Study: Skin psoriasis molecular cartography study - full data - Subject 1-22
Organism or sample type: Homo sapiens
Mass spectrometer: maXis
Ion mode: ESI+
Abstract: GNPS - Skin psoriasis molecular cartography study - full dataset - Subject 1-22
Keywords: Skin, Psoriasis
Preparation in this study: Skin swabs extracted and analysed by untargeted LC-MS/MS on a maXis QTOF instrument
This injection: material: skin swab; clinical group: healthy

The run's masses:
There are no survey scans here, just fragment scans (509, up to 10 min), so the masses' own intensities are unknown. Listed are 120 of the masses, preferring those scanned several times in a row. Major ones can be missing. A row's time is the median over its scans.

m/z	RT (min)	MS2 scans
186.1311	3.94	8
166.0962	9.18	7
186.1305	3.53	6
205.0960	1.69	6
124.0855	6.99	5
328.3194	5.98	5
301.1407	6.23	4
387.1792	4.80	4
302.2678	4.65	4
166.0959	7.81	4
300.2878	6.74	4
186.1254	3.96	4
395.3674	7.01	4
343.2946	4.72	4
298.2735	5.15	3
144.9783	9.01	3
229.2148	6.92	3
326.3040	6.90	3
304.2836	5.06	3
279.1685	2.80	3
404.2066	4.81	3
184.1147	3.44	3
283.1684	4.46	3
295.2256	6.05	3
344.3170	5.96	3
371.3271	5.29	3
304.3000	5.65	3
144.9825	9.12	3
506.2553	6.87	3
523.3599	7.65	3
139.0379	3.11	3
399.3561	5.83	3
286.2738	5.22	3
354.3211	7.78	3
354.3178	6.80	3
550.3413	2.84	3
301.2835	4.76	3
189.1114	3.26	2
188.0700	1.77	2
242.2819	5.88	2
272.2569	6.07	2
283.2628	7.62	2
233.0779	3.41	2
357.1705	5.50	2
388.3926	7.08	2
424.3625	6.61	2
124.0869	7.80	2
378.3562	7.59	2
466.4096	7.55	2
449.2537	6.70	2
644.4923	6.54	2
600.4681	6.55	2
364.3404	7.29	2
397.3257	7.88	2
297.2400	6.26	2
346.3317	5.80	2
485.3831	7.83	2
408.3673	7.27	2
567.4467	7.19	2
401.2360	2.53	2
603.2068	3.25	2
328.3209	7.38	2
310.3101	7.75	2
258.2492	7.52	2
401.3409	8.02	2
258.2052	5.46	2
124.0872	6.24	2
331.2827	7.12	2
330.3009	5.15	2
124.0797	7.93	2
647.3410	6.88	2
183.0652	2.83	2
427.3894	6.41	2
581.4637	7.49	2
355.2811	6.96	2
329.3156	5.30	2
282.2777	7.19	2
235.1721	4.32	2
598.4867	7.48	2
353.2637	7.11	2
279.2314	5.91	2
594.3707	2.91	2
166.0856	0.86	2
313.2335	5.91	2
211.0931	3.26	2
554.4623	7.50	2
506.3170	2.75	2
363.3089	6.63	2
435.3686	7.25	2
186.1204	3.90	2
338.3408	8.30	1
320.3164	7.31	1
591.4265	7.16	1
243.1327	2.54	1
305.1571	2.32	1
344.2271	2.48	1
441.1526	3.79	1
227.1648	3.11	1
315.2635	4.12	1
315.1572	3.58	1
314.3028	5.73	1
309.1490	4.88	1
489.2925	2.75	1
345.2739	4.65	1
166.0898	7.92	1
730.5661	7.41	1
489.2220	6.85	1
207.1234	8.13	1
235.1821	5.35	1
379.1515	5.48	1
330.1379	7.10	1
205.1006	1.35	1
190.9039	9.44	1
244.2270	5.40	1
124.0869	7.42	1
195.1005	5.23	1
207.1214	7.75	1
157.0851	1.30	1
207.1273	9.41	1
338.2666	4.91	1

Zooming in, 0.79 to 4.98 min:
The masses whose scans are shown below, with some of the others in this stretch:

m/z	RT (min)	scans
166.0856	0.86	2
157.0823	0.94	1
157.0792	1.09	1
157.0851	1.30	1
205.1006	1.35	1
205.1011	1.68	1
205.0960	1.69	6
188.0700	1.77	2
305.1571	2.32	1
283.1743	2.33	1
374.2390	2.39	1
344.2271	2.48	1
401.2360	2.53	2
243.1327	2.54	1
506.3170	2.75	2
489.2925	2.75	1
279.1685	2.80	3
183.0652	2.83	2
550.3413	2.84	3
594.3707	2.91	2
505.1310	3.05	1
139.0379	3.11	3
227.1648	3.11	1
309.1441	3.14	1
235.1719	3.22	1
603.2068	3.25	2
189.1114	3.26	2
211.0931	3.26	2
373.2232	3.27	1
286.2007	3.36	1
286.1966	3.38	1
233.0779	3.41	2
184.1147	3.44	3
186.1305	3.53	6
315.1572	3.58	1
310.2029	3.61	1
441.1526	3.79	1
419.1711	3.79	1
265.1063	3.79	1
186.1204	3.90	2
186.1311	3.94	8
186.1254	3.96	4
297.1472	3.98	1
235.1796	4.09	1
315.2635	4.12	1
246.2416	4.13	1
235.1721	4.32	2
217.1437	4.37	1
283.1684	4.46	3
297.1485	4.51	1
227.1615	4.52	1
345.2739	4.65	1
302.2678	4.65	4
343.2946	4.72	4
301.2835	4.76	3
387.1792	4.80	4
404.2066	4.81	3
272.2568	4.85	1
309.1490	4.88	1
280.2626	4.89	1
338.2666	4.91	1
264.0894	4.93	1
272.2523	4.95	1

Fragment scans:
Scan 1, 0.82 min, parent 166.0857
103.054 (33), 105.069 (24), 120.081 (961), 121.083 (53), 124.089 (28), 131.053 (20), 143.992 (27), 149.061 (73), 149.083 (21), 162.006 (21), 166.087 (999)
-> Best structure, with high confidence: Phenylalanine, NC(Cc1ccccc1)C(=O)O (C9H11NO2, [M+H]+). Class: Carboxylic acids and derivatives.
Possible structures for C9H11NO2 [M+H]+ (probability): Phenylalanine, NC(Cc1ccccc1)C(=O)O 0.92; not listed 0.08
Peaks: 166.087 C9H12NO2+ precursor; 120.081 C8H10N+ phenylalanine immonium

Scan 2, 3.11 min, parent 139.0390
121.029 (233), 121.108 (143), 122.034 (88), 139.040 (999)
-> Likely formula C7H6O3 ([M+H]+, ion C7H7O3+).
Possible structures for C7H6O3 [M+H]+ (probability): Salicylic acid, O=C(O)c1ccccc1O 0.43; (5,6-dihydroxycyclohexa-2,4-dien-1-ylidene)methanone, O=C=C1C=CC=C(O)C1O 0.03; O=C(O)C1=C(O)CC=C=C1 0.03; 3-(furan-2-yl)prop-2-enoic acid, O=C(O)C=Cc1ccco1 0.03; not listed 0.48
Peaks: 139.040 C7H7O3+ precursor; 121.029 C7H5O2+ loss of H2O

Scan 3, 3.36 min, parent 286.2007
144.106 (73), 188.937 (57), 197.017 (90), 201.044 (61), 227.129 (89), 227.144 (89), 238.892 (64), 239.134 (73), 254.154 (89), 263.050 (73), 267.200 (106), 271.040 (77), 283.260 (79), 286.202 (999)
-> Ion formula probably C15H28NO4+. This scan alone may not settle the call.

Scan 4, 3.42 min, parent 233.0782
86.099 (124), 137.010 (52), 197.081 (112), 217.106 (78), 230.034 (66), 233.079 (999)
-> Ion formula probably C11H14NaO4+.

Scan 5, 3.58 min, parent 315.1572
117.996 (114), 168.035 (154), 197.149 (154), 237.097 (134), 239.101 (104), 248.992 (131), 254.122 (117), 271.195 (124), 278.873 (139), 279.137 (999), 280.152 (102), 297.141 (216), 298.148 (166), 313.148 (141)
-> The ion is C19H23O4+. This scan alone may not settle the call. Some main peaks are unassigned, so the spectrum may be mixed.

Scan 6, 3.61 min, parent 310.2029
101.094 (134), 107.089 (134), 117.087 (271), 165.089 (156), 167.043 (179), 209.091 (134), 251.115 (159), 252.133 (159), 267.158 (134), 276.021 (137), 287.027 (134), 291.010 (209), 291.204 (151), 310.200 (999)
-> Ion formula probably C17H28NO4+. This scan alone may not settle the call.

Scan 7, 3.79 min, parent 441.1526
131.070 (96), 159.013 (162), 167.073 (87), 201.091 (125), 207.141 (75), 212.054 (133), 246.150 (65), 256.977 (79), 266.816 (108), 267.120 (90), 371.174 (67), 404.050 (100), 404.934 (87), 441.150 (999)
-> Ion formula probably C22H26NaO8+. This scan alone may not settle the call.

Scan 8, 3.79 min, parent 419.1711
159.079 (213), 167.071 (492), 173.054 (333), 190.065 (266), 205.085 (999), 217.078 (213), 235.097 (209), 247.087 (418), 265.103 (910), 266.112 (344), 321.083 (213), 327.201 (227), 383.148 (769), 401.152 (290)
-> The ion is C22H27O8+. This scan alone may not settle the call. Some main peaks are unassigned, so the spectrum may be mixed.

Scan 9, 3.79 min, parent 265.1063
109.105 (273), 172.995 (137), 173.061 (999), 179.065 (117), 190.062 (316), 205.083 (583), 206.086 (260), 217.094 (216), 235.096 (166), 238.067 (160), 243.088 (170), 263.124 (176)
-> Ion formula probably C14H17O5+. Some main peaks are unassigned, so the spectrum may be mixed.

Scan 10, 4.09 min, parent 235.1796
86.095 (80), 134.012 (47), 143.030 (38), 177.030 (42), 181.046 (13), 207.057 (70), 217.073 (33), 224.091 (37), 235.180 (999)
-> Ion formula probably C14H23N2O+.

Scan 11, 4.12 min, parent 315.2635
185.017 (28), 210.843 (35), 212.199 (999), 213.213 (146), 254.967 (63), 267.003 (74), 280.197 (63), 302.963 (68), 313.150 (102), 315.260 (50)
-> Ion formula probably C17H35N2O3+. This scan alone may not settle the call. Some main peaks are unassigned, so the spectrum may be mixed.

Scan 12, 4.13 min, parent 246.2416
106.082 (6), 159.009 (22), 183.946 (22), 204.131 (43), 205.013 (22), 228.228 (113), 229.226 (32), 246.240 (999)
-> The ion is C14H32NO2+. This scan alone may not settle the call.

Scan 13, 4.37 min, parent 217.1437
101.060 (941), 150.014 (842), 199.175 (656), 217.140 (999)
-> Ion formula probably C11H21O4+.

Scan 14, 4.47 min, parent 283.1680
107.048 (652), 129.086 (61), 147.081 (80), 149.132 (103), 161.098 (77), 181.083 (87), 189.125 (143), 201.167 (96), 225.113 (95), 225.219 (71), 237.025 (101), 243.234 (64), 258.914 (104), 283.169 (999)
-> The ion is C19H23O2+. This scan alone may not settle the call.
Peaks: 283.169 C19H23O2+ precursor; 149.132 C11H17+; 147.081 C10H11O+; 107.048 C7H7O+

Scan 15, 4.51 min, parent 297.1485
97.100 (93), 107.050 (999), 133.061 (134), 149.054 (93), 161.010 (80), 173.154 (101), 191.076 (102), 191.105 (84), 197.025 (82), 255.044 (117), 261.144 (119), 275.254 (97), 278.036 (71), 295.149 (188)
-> Likely formula C19H20O3 ([M+H]+, ion C19H21O3+).
Possible structures for C19H20O3 [M+H]+ (probability): Platyphyllenone, O=C(C=CCCc1ccc(O)cc1)CCc1ccc(O)cc1 0.28; not listed 0.72
Peaks: 191.105 C12H15O2+; 107.050 C7H7O+; 97.100 C7H13+

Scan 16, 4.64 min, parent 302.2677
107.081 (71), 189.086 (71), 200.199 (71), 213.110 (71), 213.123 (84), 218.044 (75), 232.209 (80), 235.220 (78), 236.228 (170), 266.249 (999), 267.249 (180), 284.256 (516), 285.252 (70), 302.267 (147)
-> Likely formula C17H35NO3 ([M+H]+, ion C17H36NO3+).
Peaks: 302.267 C17H36NO3+ precursor; 284.256 C17H34NO2+ loss of H2O; 266.249 C17H32NO+ loss of 2 H2O

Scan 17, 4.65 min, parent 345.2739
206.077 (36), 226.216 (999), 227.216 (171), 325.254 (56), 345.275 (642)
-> Likely CCCCCCCCCCCC(=O)NCCN(CCO)CC(=O)O or a close isomer (C18H36N2O4, [M+H]+). Class: Carboxylic acids and derivatives.
Peaks: 345.275 C18H37N2O4+ precursor; 226.216 C14H28NO+

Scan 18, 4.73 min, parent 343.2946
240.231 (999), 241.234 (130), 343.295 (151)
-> The ion is C19H39N2O3+. Class: Carboxylic acids and derivatives.
Peaks: 343.295 C19H39N2O3+ precursor; 240.231 C15H30NO+

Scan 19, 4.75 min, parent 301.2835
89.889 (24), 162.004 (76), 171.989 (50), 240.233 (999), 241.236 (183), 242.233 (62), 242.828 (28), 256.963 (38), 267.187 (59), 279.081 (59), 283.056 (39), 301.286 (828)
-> Likely formula C17H36N2O2 ([M+H]+, ion C17H37N2O2+). This scan alone may not settle the call.
Possible structures for C17H36N2O2 [M+H]+ (probability): lauramidopropyl dimethylamine oxide, CCCCCCCCCCCC(=O)NCCC[N+](C)(C)[O-] 0.45; not listed 0.55
Peaks: 301.286 C17H37N2O2+ precursor; 240.233 C15H30NO+ loss of C2H7NO

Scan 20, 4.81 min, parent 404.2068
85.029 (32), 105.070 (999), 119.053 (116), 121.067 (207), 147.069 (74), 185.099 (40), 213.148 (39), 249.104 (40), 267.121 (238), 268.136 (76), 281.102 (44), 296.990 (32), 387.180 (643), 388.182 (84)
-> Likely formula C22H26O6 ([M+NH4]+, ion C22H30NO6+).
Possible structures for C22H26O6 [M+NH4]+ (probability): Cc1ccc(C2OC3COC(c4ccc(C)cc4)OC3C(C(O)CO)O2)cc1 0.47; Cc1cccc(C2OC3COC(c4cccc(C)c4)OC3C(C(O)CO)O2)c1 0.06; Cc1ccccc1C1OC2COC(c3ccccc3C)OC2C(C(O)CO)O1 0.05; Cc1ccc(C2OCC(C3OC(c4ccc(C)cc4)OC3C(O)CO)O2)cc1 0.04; not listed 0.38
Peaks: 387.180 C22H27O6+ loss of NH3; 281.102 C14H17O6+; 267.121 C14H19O5+; 105.070 C8H9+

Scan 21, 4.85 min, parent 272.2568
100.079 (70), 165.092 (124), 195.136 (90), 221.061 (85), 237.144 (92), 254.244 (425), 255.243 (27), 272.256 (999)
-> The ion is C16H34NO2+. This scan alone may not settle the call.

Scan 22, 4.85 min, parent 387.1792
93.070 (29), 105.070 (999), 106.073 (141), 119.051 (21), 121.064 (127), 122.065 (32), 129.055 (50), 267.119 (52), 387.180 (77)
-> Elutes with scan 20, and together they fit one molecule, C22H26O6, as [M+NH4]+ there and [M+H]+ here. [M+H]+ of C22H26O6; best candidate, uncertain: Cc1ccc(C2OC3COC(c4ccc(C)cc4)OC3C(C(O)CO)O2)cc1.
Possible structures for C22H26O6 [M+H]+ (probability): Cc1ccc(C2OC3COC(c4ccc(C)cc4)OC3C(C(O)CO)O2)cc1 0.50; Cc1ccc(C2OCC(C3OC(c4ccc(C)cc4)OC3C(O)CO)O2)cc1 0.05; Cc1ccc(C2OCC(C(O)C(O)C3COC(c4ccc(C)cc4)O3)O2)cc1 0.04; not listed 0.41
Peaks: 387.180 C22H27O6+ precursor; 129.055 C6H9O3+; 121.064 C8H9O+; 105.070 C8H9+

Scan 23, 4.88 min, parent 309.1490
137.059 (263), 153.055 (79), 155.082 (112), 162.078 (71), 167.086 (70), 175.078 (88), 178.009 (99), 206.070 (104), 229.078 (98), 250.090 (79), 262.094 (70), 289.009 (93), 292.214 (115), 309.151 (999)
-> Ion formula probably C20H21O3+. This scan alone may not settle the call.

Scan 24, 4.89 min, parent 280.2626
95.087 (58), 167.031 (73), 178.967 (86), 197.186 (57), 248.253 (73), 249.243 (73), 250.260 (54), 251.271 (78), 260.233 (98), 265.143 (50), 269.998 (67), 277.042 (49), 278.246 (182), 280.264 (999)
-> The ion is C18H34NO+. This scan alone may not settle the call.

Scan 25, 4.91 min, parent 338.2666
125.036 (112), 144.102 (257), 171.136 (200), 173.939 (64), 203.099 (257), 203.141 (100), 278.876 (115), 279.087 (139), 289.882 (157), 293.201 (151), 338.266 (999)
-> Ion formula probably C20H36NO3+. This scan alone may not settle the call.

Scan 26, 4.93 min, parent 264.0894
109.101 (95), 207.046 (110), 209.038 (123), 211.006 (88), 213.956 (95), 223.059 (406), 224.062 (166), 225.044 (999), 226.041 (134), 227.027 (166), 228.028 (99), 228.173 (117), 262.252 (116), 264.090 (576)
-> Likely siloxane background ion. This scan alone may not settle the call.

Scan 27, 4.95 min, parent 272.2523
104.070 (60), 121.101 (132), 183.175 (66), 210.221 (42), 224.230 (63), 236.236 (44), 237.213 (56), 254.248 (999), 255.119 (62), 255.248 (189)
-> No confident match or formula.

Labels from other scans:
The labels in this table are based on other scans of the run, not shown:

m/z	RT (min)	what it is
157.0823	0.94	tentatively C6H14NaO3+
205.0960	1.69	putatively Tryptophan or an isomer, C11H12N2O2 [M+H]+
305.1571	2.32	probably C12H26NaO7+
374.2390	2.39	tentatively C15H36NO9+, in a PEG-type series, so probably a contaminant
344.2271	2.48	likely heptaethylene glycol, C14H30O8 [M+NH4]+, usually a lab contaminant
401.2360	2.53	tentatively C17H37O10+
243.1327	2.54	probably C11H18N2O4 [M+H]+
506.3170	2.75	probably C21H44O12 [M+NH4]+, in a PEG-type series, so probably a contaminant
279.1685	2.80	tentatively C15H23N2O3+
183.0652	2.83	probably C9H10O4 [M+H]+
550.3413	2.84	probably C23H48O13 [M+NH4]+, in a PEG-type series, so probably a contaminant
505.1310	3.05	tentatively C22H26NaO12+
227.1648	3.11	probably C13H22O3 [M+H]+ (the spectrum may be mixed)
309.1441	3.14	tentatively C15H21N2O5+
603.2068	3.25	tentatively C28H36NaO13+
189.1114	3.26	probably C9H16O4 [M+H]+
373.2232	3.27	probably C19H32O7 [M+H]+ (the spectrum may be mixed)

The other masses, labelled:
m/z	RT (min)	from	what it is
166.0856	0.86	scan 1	Phenylalanine, C9H11NO2 [M+H]+
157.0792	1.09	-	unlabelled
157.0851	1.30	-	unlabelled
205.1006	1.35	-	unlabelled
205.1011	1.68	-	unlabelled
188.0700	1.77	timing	probably [M+H-NH3]+ of the molecule that gives 205.0960 (putatively Tryptophan or an isomer)
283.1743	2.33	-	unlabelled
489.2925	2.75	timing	probably [M+H]+ of the molecule that gives 506.3170 (C21H44O12), in a PEG-type series, so probably a contaminant
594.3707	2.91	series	likely a PEG-type polymer or detergent, one of a series with steps of C2H4O
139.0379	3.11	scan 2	probably C7H6O3 [M+H]+
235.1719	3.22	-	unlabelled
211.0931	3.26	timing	probably [M+Na]+ of the molecule that gives 189.1114 (C9H16O4)
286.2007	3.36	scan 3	tentatively C15H28NO4+
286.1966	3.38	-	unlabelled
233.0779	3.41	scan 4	tentatively C11H14NaO4+
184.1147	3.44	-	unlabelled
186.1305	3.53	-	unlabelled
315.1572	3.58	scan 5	probably C19H23O4+ (the spectrum may be mixed)
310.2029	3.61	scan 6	tentatively C17H28NO4+
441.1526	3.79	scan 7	tentatively C22H26NaO8+
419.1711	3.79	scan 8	probably C22H27O8+ (the spectrum may be mixed)
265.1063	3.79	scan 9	tentatively C14H17O5+ (the spectrum may be mixed)
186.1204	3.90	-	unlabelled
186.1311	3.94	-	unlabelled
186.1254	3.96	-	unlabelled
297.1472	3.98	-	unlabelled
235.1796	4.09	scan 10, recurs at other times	tentatively C14H23N2O+ (perhaps background, or a peak's tail)
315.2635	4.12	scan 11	tentatively C17H35N2O3+ (the spectrum may be mixed)
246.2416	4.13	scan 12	probably C14H32NO2+
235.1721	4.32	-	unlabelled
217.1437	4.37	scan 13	tentatively C11H21O4+
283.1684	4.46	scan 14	probably C19H23O2+
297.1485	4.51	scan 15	probably C19H20O3 [M+H]+
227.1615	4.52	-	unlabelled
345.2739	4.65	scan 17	likely CCCCCCCCCCCC(=O)NCCN(CCO)CC(=O)O or an isomer, C18H36N2O4 [M+H]+, usually a lab contaminant
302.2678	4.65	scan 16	probably C17H35NO3 [M+H]+
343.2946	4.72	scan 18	C19H39N2O3+
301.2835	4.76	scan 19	probably C17H36N2O2 [M+H]+
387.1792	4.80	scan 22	tentatively Cc1ccc(C2OC3COC(c4ccc(C)cc4)OC3C(C(O)CO)O2)cc1, C22H26O6 [M+H]+
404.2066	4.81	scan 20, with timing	probably [M+NH4]+ of the molecule that gives 387.1792 (C22H26O6)
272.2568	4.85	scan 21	probably C16H34NO2+
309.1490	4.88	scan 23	tentatively C20H21O3+
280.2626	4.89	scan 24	probably C18H34NO+
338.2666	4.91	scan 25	tentatively C20H36NO3+
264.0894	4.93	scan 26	probably a siloxane background ion
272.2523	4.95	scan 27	unlabelled

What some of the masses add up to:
- At 1.69 min, 2 masses probably come from one molecule, putatively Tryptophan or an isomer (C11H12N2O2): 205.0960 [M+H]+ and 188.0700 [M+H-NH3]+.
- At 2.75 min, 2 masses probably come from one molecule, C21H44O12, in a PEG-type series, so probably a contaminant: 506.3170 [M+NH4]+ and 489.2925 [M+H]+.
- At 3.26 min, 2 masses probably come from one molecule, C9H16O4: 189.1114 [M+H]+ and 211.0931 [M+Na]+.
- At 4.80 min, 2 masses probably come from one molecule, tentatively Cc1ccc(C2OC3COC(c4ccc(C)cc4)OC3C(C(O)CO)O2)cc1 (C22H26O6): 387.1792 [M+H]+ and 404.2066 [M+NH4]+.